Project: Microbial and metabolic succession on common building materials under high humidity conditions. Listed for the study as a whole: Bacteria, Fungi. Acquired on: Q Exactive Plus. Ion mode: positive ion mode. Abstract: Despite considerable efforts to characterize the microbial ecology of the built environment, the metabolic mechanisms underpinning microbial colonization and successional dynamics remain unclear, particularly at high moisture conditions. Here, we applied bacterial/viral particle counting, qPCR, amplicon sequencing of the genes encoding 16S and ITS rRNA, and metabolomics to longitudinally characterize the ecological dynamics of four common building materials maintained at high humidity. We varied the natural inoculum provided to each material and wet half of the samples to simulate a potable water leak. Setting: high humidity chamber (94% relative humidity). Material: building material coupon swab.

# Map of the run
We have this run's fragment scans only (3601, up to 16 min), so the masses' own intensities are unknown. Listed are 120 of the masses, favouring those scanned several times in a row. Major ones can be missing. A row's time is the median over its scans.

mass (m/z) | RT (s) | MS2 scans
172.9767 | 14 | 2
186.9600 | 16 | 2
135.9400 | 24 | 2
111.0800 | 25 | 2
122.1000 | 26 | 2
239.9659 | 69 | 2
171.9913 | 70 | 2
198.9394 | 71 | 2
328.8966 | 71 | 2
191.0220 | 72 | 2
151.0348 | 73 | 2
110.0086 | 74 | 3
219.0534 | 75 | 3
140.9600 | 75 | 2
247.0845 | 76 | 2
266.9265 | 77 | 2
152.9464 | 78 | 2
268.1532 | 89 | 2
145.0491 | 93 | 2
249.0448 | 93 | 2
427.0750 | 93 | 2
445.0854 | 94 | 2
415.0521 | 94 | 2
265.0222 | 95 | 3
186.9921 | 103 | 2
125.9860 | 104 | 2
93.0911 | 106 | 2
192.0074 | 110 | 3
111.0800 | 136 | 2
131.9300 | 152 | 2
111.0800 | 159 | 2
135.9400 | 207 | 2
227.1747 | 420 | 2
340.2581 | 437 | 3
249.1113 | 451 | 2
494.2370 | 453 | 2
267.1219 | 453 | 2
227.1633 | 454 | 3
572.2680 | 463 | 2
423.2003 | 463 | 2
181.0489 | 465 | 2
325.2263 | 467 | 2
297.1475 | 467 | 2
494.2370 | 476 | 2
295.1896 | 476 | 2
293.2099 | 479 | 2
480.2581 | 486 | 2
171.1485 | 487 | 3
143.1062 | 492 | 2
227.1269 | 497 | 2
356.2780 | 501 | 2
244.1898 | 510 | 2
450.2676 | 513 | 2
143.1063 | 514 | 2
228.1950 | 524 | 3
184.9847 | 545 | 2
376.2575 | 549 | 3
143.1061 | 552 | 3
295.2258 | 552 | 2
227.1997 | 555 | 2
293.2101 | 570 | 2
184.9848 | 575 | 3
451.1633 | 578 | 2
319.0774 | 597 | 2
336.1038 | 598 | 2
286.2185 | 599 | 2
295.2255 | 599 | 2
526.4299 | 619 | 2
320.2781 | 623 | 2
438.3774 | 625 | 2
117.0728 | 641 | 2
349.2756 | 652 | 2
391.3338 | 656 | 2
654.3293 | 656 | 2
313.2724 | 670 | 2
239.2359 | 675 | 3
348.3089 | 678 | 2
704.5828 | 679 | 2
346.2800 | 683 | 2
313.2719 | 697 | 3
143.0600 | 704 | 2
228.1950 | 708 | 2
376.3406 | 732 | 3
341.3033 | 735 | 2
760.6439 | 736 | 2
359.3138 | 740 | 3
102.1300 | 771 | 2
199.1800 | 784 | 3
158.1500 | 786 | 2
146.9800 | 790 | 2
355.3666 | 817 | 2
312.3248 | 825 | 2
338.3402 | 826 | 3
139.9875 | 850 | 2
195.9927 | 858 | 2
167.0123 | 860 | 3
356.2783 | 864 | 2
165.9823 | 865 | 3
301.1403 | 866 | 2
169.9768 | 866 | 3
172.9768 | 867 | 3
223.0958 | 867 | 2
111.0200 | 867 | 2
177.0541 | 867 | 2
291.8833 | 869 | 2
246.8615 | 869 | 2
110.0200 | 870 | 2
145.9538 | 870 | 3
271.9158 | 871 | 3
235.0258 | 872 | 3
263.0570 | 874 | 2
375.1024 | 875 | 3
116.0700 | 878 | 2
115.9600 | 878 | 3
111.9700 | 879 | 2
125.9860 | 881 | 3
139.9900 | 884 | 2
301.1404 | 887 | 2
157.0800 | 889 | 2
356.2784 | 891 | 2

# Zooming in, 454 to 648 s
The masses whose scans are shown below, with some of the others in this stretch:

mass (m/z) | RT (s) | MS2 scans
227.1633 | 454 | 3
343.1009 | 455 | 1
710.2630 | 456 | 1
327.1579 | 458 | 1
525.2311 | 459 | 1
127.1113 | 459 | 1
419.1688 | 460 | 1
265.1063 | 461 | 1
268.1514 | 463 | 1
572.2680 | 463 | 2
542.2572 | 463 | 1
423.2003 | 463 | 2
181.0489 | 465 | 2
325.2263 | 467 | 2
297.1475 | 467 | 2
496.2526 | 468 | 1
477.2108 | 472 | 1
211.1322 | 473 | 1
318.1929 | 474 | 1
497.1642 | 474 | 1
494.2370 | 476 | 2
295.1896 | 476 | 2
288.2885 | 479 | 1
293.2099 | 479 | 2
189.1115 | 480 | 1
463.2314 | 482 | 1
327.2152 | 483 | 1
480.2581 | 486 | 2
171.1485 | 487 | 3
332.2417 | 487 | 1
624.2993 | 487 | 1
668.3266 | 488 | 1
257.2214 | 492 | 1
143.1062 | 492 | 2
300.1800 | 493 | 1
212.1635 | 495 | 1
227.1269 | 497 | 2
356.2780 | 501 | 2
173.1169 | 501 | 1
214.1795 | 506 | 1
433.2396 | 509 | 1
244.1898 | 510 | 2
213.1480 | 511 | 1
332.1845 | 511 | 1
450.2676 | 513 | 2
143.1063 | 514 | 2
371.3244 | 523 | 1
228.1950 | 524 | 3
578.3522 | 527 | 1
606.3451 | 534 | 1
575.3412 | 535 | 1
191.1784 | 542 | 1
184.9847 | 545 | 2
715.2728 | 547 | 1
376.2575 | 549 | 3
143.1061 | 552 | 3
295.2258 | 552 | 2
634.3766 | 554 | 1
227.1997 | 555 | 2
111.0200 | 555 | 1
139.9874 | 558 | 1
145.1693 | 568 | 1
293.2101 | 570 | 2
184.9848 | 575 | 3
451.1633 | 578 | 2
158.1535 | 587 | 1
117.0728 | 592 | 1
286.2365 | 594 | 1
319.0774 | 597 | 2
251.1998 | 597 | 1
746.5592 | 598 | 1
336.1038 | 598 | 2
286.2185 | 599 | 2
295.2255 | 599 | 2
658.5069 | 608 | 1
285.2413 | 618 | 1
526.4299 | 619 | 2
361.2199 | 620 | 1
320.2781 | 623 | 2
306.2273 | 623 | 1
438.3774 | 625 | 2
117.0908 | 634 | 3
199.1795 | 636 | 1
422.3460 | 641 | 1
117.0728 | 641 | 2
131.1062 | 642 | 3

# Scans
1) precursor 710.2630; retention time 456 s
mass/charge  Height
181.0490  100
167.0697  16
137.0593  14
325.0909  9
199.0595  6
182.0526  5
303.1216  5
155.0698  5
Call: Likely formula C33H40O16 ([M+NH4]+, ion C33H44NO16+). Likely class: Tannins.
Peak assignments: 325.0909: C15H17O8+; 303.1216: C17H19O5+; 199.0595: C9H11O5+; 181.0490: C9H9O4+; 167.0697: C9H11O3+; 155.0698: C8H11O3+; 137.0593: C8H9O2+

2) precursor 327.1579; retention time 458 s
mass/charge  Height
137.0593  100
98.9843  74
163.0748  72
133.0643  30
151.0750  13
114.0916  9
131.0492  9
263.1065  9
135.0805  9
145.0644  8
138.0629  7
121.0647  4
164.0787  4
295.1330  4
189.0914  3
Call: Composition C20H23O4+; not identified further.
Peak assignments: 263.1065: C18H15O2+; 163.0748: C10H11O2+ (C10H12O2 lost); 151.0750: C9H11O2+ (C11H12O2 lost); 145.0644: C10H9O+ (C10H14O3 lost); 137.0593: C8H9O2+ (C12H14O2 lost); 135.0805: C9H11O+ (C11H12O3 lost); 133.0643: C9H9O+ (C11H14O3 lost); 131.0492: C9H7O+ (C11H16O3 lost); 121.0647: C8H9O+

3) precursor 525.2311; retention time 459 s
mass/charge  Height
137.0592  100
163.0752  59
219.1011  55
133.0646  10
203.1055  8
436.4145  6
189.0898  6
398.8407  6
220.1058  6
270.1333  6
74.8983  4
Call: Likely formula C26H36O11 ([M+H]+, ion C26H37O11+).
Peak assignments: 219.1011: C13H15O3+; 203.1055: C13H15O2+; 189.0898: C12H13O2+; 163.0752: C10H11O2+; 137.0592: C8H9O2+; 133.0646: C9H9O+
Chance of each structure for C26H36O11 [M+H]+: Secoisolariciresinol monoglucoside, COc1cc(CC(CO)C(COC2OC(CO)C(O)C(O)C2O)Cc2ccc(O)c(OC)c2)ccc1O (0.13); something else (0.87)

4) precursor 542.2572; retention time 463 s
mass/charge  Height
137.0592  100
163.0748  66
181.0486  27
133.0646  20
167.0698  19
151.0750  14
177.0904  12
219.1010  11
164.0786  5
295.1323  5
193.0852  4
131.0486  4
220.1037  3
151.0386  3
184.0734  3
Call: Appears at about the same time as scan 3, and together they fit one molecule, C26H36O11, as [M+H]+ there and [M+NH4]+ here. So this ion is probably C26H40NO11+.
Peak assignments: 295.1323: C19H19O3+; 219.1010: C13H15O3+; 181.0486: C9H9O4+; 177.0904: C11H13O2+; 167.0698: C9H11O3+; 163.0748: C10H11O2+; 151.0750: C9H11O2+; 137.0592: C8H9O2+; 133.0646: C9H9O+

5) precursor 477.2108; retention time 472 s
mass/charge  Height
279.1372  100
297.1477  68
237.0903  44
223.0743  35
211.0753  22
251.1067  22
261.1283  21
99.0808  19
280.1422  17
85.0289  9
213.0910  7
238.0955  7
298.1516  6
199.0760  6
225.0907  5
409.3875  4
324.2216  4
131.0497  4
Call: Likely formula C25H32O9 ([M+H]+, ion C25H33O9+).
Peak assignments: 297.1477: C19H21O3+ (C6H12O6 lost); 279.1372: C19H19O2+ (C6H14O7 lost); 261.1283: C19H17O+; 251.1067: C17H15O2+; 237.0903: C16H13O2+; 225.0907: C15H13O2+; 223.0743: C15H11O2+; 213.0910: C14H13O2+; 211.0753: C14H11O2+; 199.0760: C13H11O2+; 99.0808: C6H11O+; 85.0289: C4H5O2+

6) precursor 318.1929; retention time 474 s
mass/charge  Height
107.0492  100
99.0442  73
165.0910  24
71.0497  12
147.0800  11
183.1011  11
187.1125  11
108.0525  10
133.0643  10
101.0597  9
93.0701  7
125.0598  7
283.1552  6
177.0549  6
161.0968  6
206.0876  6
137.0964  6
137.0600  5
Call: Likely formula C15H24O6 ([M+NH4]+, ion C15H28NO6+).
Peak assignments: 283.1552: C15H23O5+ (H2O + NH3 lost); 187.1125: C13H15O+; 183.1011: C10H15O3+ (C5H13NO3 lost); 165.0910: C10H13O2+; 161.0968: C11H13O+; 147.0800: C10H11O+; 137.0964: C9H13O+ (C6H15NO5 lost); 137.0600: C8H9O2+; 133.0643: C9H9O+; 125.0598: C7H9O2+ (C8H19NO4 lost); 107.0492: C7H7O+; 101.0597: C5H9O2+; 99.0442: C5H7O2+; 93.0701: C7H9+; 71.0497: C4H7O+

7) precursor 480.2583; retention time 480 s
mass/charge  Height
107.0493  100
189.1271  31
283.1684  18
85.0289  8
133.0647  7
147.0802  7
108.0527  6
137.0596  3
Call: Level 2: 2-[1,7-bis(4-hydroxyphenyl)heptan-3-yloxy]-6-(hydroxymethyl)oxane-3,4,5-triol | C25H34O8 | [M+NH4]+ | OCC1OC(OC(CCCCc2ccc(O)cc2)CCc2ccc(O)cc2)C(O)C(O)C1O No standard was run, so an isomer is possible.
Peak assignments: 283.1684: C19H23O2+ (C6H15NO6 lost); 189.1271: C13H17O+; 147.0802: C10H11O+; 133.0647: C9H9O+; 107.0493: C7H7O+; 85.0289: C4H5O2+

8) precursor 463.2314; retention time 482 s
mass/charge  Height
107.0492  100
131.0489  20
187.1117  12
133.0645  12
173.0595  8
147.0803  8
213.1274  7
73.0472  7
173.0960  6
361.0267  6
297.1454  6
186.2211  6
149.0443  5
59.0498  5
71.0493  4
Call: Appears at about the same time as scan 7, and the two masses fit one molecule, C25H34O8, as [M+NH4]+ there and [M+H]+ here. [M+H]+ of C25H34O8. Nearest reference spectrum 2-[1,7-bis(4-hydroxyphenyl)heptan-3-yloxy]-6-(hydroxymethyl)oxane-3,4,5-triol, O(C(CCCCc1ccc(O)cc1)CCc1ccc(O)cc1)C1OC(CO)C(O)C(O)C1O; the fit is partial, so an isomer is as likely.
Peak assignments: 213.1274: C15H17O+; 187.1117: C13H15O+; 173.0960: C12H13O+; 173.0595: C11H9O2+; 147.0803: C10H11O+; 133.0645: C9H9O+; 131.0489: C9H7O+; 107.0492: C7H7O+

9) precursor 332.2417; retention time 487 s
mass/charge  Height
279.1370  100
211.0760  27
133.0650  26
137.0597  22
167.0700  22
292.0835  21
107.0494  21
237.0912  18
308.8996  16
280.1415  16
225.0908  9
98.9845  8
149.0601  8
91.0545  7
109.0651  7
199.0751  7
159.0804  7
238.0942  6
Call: Low-mass fragments fit 91.0545 C7H7+. Formula: undetermined. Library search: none.

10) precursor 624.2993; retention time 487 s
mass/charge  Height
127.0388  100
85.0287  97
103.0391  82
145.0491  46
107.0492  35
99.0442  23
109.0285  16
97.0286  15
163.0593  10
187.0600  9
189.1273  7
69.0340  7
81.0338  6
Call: Likely formula C31H42O12 ([M+NH4]+, ion C31H46NO12+). Likely class: Saccharolipids.
Peak assignments: 189.1273: C13H17O+; 187.0600: C8H11O5+; 163.0593: C6H11O5+; 145.0491: C6H9O4+; 127.0388: C6H7O3+; 109.0285: C6H5O2+; 107.0492: C7H7O+; 103.0391: C4H7O3+; 99.0442: C5H7O2+; 97.0286: C5H5O2+; 85.0287: C4H5O2+; 81.0338: C5H5O+; 69.0340: C4H5O+
Chance of each structure for C31H42O12 [M+NH4]+: CC(O)(CC(=O)O)CC(=O)OCC1OC(OC(CCCCc2ccc(O)cc2)CCc2ccc(O)cc2)C(O)C(O)C1O (in silico) (0.15); something else (0.85)

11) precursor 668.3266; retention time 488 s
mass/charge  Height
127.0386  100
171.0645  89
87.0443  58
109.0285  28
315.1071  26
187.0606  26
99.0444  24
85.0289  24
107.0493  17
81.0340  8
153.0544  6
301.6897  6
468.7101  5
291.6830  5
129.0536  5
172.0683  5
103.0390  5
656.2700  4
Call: Ion formula probably C33H50NO13+.
Peak assignments: 315.1071: C14H19O8+; 187.0606: C8H11O5+; 171.0645: C8H11O4+; 153.0544: C8H9O3+; 129.0536: C6H9O3+; 127.0386: C6H7O3+; 109.0285: C6H5O2+; 107.0493: C7H7O+; 103.0390: C4H7O3+; 99.0444: C5H7O2+; 87.0443: C4H7O2+; 85.0289: C4H5O2+; 81.0340: C5H5O+

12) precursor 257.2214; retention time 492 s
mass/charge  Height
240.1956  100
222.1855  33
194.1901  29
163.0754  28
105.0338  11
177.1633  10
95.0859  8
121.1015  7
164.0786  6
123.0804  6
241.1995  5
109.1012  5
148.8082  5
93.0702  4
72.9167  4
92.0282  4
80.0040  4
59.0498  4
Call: Likely formula C14H25NO2 ([M+NH4]+, ion C14H29N2O2+).
Peak assignments: 240.1956: C14H26NO2+ (NH3 lost); 222.1855: C14H24NO+ (H2O + NH3 lost); 194.1901: C13H24N+ (CH5NO2 lost); 177.1633: C13H21+; 123.0804: C8H11O+; 121.1015: C9H13+; 109.1012: C8H13+ (C6H16N2O2 lost); 105.0338: C7H5O+; 95.0859: C7H11+ (C7H18N2O2 lost); 93.0702: C7H9+

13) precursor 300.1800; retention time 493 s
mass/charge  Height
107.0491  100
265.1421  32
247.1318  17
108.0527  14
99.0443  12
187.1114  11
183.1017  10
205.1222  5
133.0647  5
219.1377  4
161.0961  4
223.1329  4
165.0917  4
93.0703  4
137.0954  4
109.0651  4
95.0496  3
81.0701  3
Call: Likely formula C15H22O5 ([M+NH4]+, ion C15H26NO5+).
Peak assignments: 265.1421: C15H21O4+ (H2O + NH3 lost); 247.1318: C15H19O3+ (2 H2O + NH3 lost); 223.1329: C13H19O3+ (C2H7NO2 lost); 219.1377: C14H19O2+; 205.1222: C13H17O2+; 187.1114: C13H15O+; 183.1017: C10H15O3+ (C5H11NO2 lost); 161.0961: C11H13O+; 133.0647: C9H9O+; 107.0491: C7H7O+ (C8H19NO4 lost); 99.0443: C5H7O2+

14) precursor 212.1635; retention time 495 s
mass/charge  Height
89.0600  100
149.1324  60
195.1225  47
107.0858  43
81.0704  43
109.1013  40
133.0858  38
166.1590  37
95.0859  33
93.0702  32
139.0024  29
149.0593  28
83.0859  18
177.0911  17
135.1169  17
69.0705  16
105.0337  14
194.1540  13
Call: Composition C12H22NO2+; not identified further.
Peak assignments: 194.1540: C12H20NO+ (H2O lost); 166.1590: C11H20N+ (CH2O2 lost); 149.1324: C11H17+ (CH5NO2 lost); 135.1169: C10H15+ (C2H7NO2 lost); 109.1013: C8H13+ (C4H9NO2 lost); 107.0858: C8H11+ (C4H11NO2 lost); 105.0337: C7H5O+; 95.0859: C7H11+ (C5H11NO2 lost); 93.0702: C7H9+ (C5H13NO2 lost); 83.0859: C6H11+ (C6H11NO2 lost); 81.0704: C6H9+ (C6H13NO2 lost); 69.0705: C5H9+ (C7H13NO2 lost)

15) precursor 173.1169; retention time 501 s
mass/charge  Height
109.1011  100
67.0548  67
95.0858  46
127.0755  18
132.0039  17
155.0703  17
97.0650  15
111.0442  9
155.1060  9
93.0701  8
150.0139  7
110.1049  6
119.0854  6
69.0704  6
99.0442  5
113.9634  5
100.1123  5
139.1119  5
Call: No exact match. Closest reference: FA 9:2 ([M+H]+ 155.1067), shifted by +18.0106 (+H2O). (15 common, 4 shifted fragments) That gives C9H17O3+. The formula is firmer than the structure.
Peak assignments: 155.1060: C9H15O2+ (H2O lost); 127.0755: C7H11O2+ (C2H6O lost); 119.0854: C9H11+ (3 H2O lost); 109.1011: C8H13+ (CH2O2 + H2O lost); 99.0442: C5H7O2+ (C4H10O lost); 97.0650: C6H9O+ (C3H8O2 lost); 95.0858: C7H11+ (C2H6O3 lost); 93.0701: C7H9+; 69.0704: C5H9+ (C4H8O3 lost); 67.0548: C5H7+ (C4H10O3 lost)

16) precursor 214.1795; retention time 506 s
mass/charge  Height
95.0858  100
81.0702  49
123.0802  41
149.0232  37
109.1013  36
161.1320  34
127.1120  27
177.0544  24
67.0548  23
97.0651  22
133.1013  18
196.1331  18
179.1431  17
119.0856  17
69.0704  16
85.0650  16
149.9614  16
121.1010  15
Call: Composition C12H24NO2+; not identified further.
Peak assignments: 179.1431: C12H19O+ (H2O + NH3 lost); 161.1320: C12H17+ (2 H2O + NH3 lost); 133.1013: C10H13+; 127.1120: C8H15O+ (C4H9NO lost); 121.1010: C9H13+; 119.0856: C9H11+; 109.1013: C8H13+ (C4H11NO2 lost); 97.0651: C6H9O+ (C6H15NO lost); 95.0858: C7H11+ (C5H13NO2 lost); 85.0650: C5H9O+ (C7H15NO lost); 81.0702: C6H9+ (C6H15NO2 lost); 69.0704: C5H9+ (C7H15NO2 lost); 67.0548: C5H7+ (C7H17NO2 lost)

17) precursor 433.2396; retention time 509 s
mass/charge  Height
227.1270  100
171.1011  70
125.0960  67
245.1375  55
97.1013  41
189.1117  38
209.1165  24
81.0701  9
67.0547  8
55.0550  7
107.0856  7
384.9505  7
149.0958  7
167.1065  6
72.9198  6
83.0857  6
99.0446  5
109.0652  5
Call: Ion formula probably C21H37O9+.
Peak assignments: 245.1375: C12H21O5+ (C9H16O4 lost); 227.1270: C12H19O4+; 209.1165: C12H17O3+; 189.1117: C9H17O4+; 171.1011: C9H15O3+; 167.1065: C10H15O2+; 149.0958: C10H13O+; 125.0960: C8H13O+; 109.0652: C7H9O+; 107.0856: C8H11+; 99.0446: C5H7O2+; 97.1013: C7H13+; 83.0857: C6H11+; 81.0701: C6H9+; 67.0547: C5H7+; 55.0550: C4H7+

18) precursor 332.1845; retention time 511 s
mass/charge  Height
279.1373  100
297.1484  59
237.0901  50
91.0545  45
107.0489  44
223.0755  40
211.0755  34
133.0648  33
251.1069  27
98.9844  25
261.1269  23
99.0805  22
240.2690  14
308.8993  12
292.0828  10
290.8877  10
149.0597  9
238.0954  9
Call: Likely formula C19H22O4 ([M+NH4]+, ion C19H26NO4+).
Peak assignments: 297.1484: C19H21O3+ (H2O + NH3 lost); 279.1373: C19H19O2+ (2 H2O + NH3 lost); 261.1269: C19H17O+; 251.1069: C17H15O2+; 237.0901: C16H13O2+; 149.0597: C9H9O2+ (C10H17NO2 lost); 133.0648: C9H9O+ (C10H17NO3 lost); 107.0489: C7H7O+; 99.0805: C6H11O+; 91.0545: C7H7+

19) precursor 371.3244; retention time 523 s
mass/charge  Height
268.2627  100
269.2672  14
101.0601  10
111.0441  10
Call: Composition C21H43N2O3+; not identified further.
Peak assignments: 268.2627: C17H34NO+ (C4H9NO2 lost); 111.0441: C6H7O2+; 101.0601: C5H9O2+

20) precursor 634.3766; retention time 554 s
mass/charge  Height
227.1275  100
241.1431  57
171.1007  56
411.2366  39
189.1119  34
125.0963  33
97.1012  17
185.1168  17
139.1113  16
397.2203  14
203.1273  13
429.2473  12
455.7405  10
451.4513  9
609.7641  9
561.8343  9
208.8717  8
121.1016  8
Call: Likely formula C31H52O12 ([M+NH4]+, ion C31H56NO12+).
Peak assignments: 429.2473: C22H37O8+; 411.2366: C22H35O7+; 397.2203: C21H33O7+; 241.1431: C13H21O4+; 227.1275: C12H19O4+; 203.1273: C10H19O4+; 189.1119: C9H17O4+; 185.1168: C10H17O3+; 171.1007: C9H15O3+; 139.1113: C9H15O+; 125.0963: C8H13O+; 121.1016: C9H13+; 97.1012: C7H13+

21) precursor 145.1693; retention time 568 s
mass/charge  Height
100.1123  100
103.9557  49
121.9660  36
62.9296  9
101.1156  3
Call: Likely formula C8H20N2 ([M+H]+, ion C8H21N2+). Likely class: Organonitrogen compounds.
Peak assignments: 100.1123: C6H14N+ (C2H7N lost)
Chance of each structure for C8H20N2 [M+H]+: N,N'-diethylbutane-1,4-diamine, CCNCCCCNCC (0.19); something else (0.81)

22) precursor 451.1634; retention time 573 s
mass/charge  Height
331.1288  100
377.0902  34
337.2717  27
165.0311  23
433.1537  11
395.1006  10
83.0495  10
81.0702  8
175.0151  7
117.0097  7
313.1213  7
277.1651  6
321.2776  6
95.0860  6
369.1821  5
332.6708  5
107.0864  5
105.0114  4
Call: Losses from the precursor: H2O to 433.1537, C4H8 to 395.1006. Low-mass fragments fit 107.0864 C8H11+, 95.0860 C7H11+, 81.0702 C6H9+. Tentative formulas, best first: C21H28N2O7P+, score 0.16. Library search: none.

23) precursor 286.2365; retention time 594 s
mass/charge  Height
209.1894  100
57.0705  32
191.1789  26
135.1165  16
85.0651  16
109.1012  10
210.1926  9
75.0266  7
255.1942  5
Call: Likely formula C16H28O3 ([M+NH4]+, ion C16H32NO3+).
Peak assignments: 255.1942: C15H27O3+ (CH5N lost); 209.1894: C14H25O+ (C2H7NO2 lost); 191.1789: C14H23+; 135.1165: C10H15+; 109.1012: C8H13+ (C8H19NO3 lost); 85.0651: C5H9O+; 57.0705: C4H9+

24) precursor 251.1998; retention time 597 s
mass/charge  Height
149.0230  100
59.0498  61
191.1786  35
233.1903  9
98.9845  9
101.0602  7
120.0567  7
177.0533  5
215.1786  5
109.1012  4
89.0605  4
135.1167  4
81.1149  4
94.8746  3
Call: Composition C16H27O2+; not identified further. Much of the strong signal is not assigned to this ion.

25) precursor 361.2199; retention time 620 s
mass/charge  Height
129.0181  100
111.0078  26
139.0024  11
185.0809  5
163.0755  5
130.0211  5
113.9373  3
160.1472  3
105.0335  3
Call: [M+H]+ of C18H32O7, probably Tributyl citrate, CCCCOC(=O)CC(O)(CC(=O)OCCCC)C(=O)OCCCC.
Peak assignments: 185.0809: C9H13O4+ (C9H20O3 lost); 163.0755: C10H11O2+; 129.0181: C5H5O4+; 111.0078: C5H3O3+
Chance of each structure for C18H32O7 [M+H]+: Tributyl citrate, CCCCOC(=O)CC(O)(CC(=O)OCCCC)C(=O)OCCCC (0.79); dibutyl 2-(1-butylperoxyethenyl)-2-hydroxybutanedioate, C=C(OOCCCC)C(O)(CC(=O)OCCCC)C(=O)OCCCC (0.05); tris(2-methylpropyl) 2-hydroxypropane-1,2,3-tricarboxylate, CC(C)COC(=O)CC(O)(CC(=O)OCC(C)C)C(=O)OCC(C)C (0.04); something else (0.12)

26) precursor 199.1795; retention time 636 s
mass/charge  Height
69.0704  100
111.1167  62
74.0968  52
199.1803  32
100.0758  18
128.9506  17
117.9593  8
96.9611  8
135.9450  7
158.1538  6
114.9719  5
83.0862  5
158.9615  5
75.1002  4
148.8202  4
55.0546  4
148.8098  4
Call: Composition C11H23N2O+; not identified further. This scan alone may not settle the call.
Peak assignments: 199.1803: C11H23N2O+ precursor; 158.1538: C9H20NO+ (C2H3N lost); 111.1167: C8H15+ (C3H8N2O lost); 100.0758: C5H10NO+ (C6H13N lost); 83.0862: C6H11+ (C5H12N2O lost); 74.0968: C4H12N+ (C7H11NO lost); 69.0704: C5H9+ (C6H14N2O lost); 55.0546: C4H7+ (C7H16N2O lost)

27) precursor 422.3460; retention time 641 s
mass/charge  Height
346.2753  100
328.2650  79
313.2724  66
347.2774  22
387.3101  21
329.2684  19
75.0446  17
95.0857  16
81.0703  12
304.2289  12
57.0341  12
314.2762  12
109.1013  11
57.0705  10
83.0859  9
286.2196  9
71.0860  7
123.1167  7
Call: Composition C22H48NO6+; not identified further. This scan alone may not settle the call. Much of the strong signal is not assigned to this ion.

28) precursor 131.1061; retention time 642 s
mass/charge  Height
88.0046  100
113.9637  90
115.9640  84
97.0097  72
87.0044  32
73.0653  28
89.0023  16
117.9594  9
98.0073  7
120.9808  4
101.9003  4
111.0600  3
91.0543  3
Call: Likely formula C7H14O2 ([M+H]+, ion C7H15O2+). Much of the strong signal is not assigned to this ion.

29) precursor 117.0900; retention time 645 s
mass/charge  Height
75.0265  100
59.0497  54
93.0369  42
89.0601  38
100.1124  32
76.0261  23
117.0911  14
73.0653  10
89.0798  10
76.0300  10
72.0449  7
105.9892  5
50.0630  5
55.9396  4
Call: Composition C6H13O2+; not identified further. This scan alone may not settle the call. Much of the strong signal is not assigned to this ion.

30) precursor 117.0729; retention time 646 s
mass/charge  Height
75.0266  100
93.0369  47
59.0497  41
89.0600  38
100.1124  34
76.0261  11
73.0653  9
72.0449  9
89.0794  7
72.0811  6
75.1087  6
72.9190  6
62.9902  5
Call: Losses from the precursor: C3H6 to 75.0266. Formula: undetermined. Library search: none.

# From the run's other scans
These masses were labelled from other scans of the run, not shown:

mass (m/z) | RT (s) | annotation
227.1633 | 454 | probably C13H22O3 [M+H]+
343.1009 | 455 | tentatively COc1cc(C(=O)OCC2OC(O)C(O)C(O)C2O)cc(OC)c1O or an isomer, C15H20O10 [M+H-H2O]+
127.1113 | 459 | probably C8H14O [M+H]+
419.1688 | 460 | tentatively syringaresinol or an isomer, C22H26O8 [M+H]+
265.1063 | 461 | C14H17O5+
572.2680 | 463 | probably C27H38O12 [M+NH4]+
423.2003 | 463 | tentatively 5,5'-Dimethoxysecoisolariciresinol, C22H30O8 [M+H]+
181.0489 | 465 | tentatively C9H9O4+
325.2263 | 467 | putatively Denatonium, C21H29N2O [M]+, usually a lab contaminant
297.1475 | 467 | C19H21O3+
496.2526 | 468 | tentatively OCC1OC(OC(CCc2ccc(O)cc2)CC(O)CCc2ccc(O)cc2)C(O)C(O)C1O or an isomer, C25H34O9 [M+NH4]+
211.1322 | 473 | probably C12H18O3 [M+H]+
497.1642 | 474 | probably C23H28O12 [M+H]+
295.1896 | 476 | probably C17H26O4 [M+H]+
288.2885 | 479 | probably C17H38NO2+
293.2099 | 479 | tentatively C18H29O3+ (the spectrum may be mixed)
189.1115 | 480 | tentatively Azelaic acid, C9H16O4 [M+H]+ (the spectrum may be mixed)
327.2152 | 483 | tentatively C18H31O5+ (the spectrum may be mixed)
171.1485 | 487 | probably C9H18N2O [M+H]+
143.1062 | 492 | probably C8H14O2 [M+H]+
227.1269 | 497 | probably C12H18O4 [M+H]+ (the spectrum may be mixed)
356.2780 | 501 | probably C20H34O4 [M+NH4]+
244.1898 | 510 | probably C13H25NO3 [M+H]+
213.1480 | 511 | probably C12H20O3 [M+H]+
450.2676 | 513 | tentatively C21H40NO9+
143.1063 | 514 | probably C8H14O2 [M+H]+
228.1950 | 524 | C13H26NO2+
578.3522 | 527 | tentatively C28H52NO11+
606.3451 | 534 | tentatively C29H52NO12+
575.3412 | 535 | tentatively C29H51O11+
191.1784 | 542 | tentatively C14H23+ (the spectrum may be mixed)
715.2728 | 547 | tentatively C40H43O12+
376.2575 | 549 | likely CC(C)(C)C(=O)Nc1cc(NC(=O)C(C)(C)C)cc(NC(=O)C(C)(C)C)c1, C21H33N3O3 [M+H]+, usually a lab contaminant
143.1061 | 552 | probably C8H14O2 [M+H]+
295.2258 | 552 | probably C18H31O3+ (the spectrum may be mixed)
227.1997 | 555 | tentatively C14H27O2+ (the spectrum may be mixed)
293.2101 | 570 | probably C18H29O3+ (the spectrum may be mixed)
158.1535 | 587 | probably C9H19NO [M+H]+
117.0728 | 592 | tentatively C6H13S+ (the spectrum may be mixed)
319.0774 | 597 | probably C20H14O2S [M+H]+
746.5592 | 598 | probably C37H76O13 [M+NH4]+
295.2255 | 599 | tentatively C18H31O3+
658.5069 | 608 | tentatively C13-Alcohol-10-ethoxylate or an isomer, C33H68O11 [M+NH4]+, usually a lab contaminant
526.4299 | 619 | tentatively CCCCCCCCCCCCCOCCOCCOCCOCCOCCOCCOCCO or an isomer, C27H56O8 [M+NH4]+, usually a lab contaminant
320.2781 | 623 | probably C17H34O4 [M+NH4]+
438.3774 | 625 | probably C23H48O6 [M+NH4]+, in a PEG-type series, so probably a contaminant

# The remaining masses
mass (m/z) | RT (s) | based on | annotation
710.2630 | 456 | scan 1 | probably C33H40O16 [M+NH4]+
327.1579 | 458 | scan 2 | C20H23O4+
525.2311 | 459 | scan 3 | probably C26H36O11 [M+H]+
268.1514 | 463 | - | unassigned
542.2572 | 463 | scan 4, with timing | probably [M+NH4]+ of the molecule that gives 525.2311 (C26H36O11)
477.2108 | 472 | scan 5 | probably C25H32O9 [M+H]+
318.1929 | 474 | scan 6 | probably C15H24O6 [M+NH4]+
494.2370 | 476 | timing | probably [M+NH4]+ of the molecule that gives 477.2108 (C25H32O9)
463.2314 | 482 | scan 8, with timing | probably [M+H]+ of the molecule that gives 480.2581 (C25H34O8)
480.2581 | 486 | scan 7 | putatively 2-[1,7-bis(4-hydroxyphenyl)heptan-3-yloxy]-6-(hydroxymethyl)oxane-3,4,5-triol or an isomer, C25H34O8 [M+NH4]+
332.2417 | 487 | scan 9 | unassigned
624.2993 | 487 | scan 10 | probably C31H42O12 [M+NH4]+
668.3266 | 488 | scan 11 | tentatively C33H50NO13+
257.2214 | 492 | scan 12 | probably C14H25NO2 [M+NH4]+
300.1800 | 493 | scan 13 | probably C15H22O5 [M+NH4]+
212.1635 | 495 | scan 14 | C12H22NO2+
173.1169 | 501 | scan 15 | C9H17O3+
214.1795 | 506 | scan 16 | C12H24NO2+
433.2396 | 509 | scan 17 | tentatively C21H37O9+
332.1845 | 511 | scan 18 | probably C19H22O4 [M+NH4]+
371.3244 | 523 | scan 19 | C21H43N2O3+
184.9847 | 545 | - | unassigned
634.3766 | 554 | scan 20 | probably C31H52O12 [M+NH4]+
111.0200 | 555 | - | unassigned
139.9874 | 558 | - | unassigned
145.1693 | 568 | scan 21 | probably C8H20N2 [M+H]+
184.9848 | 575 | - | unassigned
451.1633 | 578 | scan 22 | unassigned
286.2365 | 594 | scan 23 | probably C16H28O3 [M+NH4]+
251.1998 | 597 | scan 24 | probably C16H27O2+ (the spectrum may be mixed)
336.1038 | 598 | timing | probably [M+NH4]+ of the molecule that gives 319.0774 (C20H14O2S)
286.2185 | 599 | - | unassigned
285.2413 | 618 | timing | probably [M+H-H2O]+ of the molecule that gives 320.2781 (C17H34O4)
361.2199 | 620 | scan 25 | likely Tributyl citrate, C18H32O7 [M+H]+, usually a lab contaminant
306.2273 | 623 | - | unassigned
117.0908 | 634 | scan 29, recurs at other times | probably C6H13O2+ (the spectrum may be mixed) (perhaps background, or a peak's tail)
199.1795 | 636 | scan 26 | probably C11H23N2O+
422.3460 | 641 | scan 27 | probably C22H48NO6+ (the spectrum may be mixed)
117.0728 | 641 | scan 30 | unassigned
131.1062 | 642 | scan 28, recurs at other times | probably C7H14O2 [M+H]+ (the spectrum may be mixed) (perhaps background, or a peak's tail)

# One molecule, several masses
- At 459 s, 2 masses probably come from one molecule, C26H36O11: 525.2311 [M+H]+ and 542.2572 [M+NH4]+.
- At 472 s, 2 masses probably come from one molecule, C25H32O9: 477.2108 [M+H]+ and 494.2370 [M+NH4]+.
- At 486 s, 2 masses probably come from one molecule, putatively 2-[1,7-bis(4-hydroxyphenyl)heptan-3-yloxy]-6-(hydroxymethyl)oxane-3,4,5-triol or an isomer (C25H34O8): 480.2581 [M+NH4]+ and 463.2314 [M+H]+.
- At 597 s, 2 masses probably come from one molecule, C20H14O2S: 319.0774 [M+H]+ and 336.1038 [M+NH4]+.
- At 623 s, 2 masses probably come from one molecule, C17H34O4: 320.2781 [M+NH4]+ and 285.2413 [M+H-H2O]+.